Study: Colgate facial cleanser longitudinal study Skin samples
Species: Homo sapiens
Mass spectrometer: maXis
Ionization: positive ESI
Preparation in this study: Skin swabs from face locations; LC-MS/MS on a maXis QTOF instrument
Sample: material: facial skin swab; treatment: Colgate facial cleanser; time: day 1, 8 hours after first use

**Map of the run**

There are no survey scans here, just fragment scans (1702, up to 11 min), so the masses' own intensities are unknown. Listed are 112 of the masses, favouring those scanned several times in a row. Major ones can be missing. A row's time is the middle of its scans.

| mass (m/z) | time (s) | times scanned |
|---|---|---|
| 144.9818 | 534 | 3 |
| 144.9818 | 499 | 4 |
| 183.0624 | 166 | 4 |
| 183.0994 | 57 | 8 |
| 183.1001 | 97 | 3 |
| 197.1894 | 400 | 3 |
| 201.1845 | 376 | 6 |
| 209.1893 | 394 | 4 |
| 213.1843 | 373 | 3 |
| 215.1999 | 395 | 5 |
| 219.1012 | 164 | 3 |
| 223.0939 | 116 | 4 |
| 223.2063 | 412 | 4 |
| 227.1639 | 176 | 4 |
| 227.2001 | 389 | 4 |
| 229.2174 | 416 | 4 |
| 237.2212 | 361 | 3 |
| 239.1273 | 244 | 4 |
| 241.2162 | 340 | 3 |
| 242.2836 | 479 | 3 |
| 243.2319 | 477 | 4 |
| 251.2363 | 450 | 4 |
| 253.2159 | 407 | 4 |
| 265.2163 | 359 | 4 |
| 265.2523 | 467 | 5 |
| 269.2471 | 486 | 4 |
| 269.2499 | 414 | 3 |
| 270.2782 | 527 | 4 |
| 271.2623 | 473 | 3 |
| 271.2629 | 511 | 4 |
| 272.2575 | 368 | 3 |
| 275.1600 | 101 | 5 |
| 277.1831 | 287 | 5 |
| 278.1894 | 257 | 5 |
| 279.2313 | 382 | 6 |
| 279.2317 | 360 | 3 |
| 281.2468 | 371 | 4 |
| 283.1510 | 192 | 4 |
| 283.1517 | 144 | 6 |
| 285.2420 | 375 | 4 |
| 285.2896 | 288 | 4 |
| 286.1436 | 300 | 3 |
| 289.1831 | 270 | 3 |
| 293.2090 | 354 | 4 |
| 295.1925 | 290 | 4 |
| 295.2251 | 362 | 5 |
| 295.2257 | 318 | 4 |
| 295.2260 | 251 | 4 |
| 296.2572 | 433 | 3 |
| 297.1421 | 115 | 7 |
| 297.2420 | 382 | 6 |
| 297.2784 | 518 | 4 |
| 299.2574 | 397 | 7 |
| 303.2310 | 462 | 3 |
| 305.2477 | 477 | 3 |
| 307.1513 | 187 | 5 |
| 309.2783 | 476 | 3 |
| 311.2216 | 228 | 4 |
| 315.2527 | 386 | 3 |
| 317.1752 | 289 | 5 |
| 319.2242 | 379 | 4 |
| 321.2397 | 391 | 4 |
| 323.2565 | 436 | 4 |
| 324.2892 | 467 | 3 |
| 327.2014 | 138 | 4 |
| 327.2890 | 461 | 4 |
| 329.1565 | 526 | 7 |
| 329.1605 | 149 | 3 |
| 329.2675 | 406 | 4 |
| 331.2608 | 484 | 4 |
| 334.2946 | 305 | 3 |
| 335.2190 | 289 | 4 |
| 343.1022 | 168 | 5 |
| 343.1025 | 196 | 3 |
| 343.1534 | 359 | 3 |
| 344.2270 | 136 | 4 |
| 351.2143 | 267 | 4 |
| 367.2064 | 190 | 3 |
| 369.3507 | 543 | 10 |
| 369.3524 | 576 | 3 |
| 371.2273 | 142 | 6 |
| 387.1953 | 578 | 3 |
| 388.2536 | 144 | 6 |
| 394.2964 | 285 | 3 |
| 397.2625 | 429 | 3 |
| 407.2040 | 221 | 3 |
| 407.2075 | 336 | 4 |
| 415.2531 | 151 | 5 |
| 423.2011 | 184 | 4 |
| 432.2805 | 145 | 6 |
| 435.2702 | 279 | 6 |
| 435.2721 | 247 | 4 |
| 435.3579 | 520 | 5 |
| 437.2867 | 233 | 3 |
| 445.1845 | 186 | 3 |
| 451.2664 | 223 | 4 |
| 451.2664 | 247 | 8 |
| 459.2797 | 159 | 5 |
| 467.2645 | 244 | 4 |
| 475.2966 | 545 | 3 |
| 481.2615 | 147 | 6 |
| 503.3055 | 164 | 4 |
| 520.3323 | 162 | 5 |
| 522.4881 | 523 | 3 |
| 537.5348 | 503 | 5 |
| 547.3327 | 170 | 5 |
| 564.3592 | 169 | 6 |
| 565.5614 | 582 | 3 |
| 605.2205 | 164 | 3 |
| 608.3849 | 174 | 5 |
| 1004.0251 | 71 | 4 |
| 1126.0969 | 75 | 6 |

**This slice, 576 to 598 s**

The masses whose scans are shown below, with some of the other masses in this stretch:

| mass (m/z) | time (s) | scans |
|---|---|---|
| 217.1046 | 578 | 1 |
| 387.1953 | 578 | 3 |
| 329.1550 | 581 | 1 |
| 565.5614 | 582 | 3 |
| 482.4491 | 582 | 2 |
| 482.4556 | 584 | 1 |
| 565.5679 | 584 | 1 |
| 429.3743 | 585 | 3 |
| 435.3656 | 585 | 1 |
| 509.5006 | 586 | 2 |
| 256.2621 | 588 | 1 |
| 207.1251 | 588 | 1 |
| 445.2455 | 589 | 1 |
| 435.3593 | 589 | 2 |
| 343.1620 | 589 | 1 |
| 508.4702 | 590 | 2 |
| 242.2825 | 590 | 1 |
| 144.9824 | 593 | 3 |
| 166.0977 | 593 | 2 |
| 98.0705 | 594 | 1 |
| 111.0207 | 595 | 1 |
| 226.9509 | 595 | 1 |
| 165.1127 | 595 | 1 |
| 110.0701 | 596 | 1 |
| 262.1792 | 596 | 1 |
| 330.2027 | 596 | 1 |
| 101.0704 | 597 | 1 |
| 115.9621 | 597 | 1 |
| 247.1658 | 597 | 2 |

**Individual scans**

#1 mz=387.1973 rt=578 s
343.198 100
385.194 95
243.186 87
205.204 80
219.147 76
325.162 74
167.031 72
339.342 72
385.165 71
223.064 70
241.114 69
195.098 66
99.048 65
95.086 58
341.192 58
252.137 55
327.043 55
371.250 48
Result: Neutral losses: CH2O2 to 341.192. Small ions: 95.086 C7H11+.

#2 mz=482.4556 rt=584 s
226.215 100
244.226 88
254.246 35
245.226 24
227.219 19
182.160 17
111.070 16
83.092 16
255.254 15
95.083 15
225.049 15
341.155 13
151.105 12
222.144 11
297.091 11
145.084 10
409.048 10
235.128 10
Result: C30H60NO3+; most likely C30H59NO3 as [M+H]+. No structure assigned. Class: Fatty Acyls. A better scan would help confirm this.
Peaks:
- 226.215 C14H28NO+
- 244.226 C14H30NO2+
- 245.226 C18H29+
- 254.246 C16H32NO+

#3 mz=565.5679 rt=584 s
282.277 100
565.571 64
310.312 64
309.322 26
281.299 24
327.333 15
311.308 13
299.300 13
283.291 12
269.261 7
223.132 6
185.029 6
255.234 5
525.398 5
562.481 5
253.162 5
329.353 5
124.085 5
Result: [M+H]+ of C36H72N2O2; probably N-[2-(hexadecanoylamino)ethyl]octadecanamide, CCCCCCCCCCCCCCCCCC(=O)NCCNC(=O)CCCCCCCCCCCCCCC or a near isomer. Class: Fatty Acyls. A better scan would help confirm this.
Peaks:
- 255.234 C16H31O2+
- 282.277 C18H36NO+
- 310.312 C20H40NO+
- 329.353 C20H45N2O+
- 565.571 C36H73N2O2+ precursor

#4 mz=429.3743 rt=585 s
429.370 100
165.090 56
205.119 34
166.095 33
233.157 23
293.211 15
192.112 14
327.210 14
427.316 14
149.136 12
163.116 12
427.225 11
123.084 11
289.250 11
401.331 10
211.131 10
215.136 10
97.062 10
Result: Composition C29H49O2+; not identified further. A better scan would help confirm this. Some main peaks are unassigned, so the spectrum may be mixed.

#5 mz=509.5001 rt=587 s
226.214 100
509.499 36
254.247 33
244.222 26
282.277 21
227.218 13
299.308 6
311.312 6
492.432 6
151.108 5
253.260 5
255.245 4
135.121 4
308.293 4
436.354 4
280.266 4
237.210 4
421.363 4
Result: Ion formula probably C32H65N2O2+. A better scan would help confirm this. Some main peaks are unassigned, so the spectrum may be mixed.

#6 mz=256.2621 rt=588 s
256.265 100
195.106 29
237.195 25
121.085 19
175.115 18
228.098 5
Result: Ion formula probably C16H34NO+.

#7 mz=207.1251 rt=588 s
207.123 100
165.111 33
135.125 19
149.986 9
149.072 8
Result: Ion formula probably C10H15N4O+. A better scan would help confirm this.

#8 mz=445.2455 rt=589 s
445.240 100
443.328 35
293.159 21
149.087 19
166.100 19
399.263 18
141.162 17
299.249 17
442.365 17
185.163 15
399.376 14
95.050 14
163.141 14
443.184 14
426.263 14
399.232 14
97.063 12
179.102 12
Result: Small ions: 141.162 C10H21+, 95.050 C6H7O+.

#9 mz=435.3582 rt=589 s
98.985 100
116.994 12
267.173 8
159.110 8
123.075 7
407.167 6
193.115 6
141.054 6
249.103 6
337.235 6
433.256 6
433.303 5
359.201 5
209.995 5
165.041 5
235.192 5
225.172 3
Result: C24H52O4P+; most likely C24H51O4P as [M+H]+. No structure assigned. Class: Organic phosphoric acids and derivatives. A better scan would help confirm this.
Peaks:
- 98.985 H4O4P+
- 267.173 C12H28O4P+
Structure candidates for C24H51O4P [M+H]+, most likely first:
- Tris(2-ethylhexyl)phosphate, CCCCC(CC)COP(=O)(OCC(CC)CCCC)OCC(CC)CCCC (43%)
- didodecyl hydrogen phosphate, CCCCCCCCCCCCOP(=O)(O)OCCCCCCCCCCCC (4%)
- trioctyl phosphate, CCCCCCCCOP(=O)(OCCCCCCCC)OCCCCCCCC (3%)
- other (50%)

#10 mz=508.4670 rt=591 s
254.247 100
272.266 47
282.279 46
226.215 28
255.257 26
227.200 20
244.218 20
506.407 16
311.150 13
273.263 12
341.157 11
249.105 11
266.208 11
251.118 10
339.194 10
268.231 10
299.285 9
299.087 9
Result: Ion formula probably C32H62NO3+. A better scan would help confirm this.
Peaks:
- 226.215 C14H28NO+
- 227.200 C14H27O2+
- 254.247 C16H32NO+
- 282.279 C18H36NO+

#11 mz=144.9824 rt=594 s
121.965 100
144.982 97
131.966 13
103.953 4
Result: Likely inorganic or metal-containing ion.

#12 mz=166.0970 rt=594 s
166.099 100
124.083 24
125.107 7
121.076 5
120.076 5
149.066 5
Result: Neutral losses: CH3NO to 121.076.

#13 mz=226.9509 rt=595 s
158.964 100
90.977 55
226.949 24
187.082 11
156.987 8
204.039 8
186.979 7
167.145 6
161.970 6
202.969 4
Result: Likely salt cluster ion.

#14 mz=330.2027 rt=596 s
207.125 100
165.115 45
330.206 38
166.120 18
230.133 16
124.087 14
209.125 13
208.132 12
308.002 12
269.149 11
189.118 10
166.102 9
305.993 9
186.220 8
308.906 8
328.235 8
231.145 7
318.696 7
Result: Tentative formulas, best first: C15H28N3O5+ 0.09.

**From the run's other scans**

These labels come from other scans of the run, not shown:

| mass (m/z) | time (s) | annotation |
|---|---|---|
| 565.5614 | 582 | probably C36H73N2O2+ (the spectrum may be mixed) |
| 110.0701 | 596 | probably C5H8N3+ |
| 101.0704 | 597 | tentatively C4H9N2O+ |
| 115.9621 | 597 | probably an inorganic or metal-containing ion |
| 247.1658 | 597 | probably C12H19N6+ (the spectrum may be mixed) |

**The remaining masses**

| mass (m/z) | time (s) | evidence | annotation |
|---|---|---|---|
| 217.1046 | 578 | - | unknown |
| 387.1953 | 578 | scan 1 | unknown |
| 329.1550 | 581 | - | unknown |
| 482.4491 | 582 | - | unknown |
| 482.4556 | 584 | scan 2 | probably C30H59NO3 [M+H]+ |
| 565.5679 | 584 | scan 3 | likely N-[2-(hexadecanoylamino)ethyl]octadecanamide or an isomer, C36H72N2O2 [M+H]+, usually a lab contaminant |
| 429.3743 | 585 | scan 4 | probably C29H49O2+ (the spectrum may be mixed) |
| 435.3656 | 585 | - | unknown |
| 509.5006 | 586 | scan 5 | tentatively C32H65N2O2+ (the spectrum may be mixed) |
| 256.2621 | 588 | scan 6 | tentatively C16H34NO+ |
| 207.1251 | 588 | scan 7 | tentatively C10H15N4O+ |
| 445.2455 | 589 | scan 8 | unknown |
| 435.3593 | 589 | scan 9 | probably C24H51O4P [M+H]+ |
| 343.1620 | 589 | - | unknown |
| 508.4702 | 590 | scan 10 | tentatively C32H62NO3+ |
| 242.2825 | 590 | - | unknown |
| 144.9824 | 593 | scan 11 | probably an inorganic or metal-containing ion |
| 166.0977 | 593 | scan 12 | unknown |
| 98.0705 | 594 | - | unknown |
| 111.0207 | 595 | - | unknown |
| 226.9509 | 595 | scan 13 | probably a salt cluster ion |
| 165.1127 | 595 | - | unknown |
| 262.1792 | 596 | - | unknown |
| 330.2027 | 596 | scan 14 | unknown |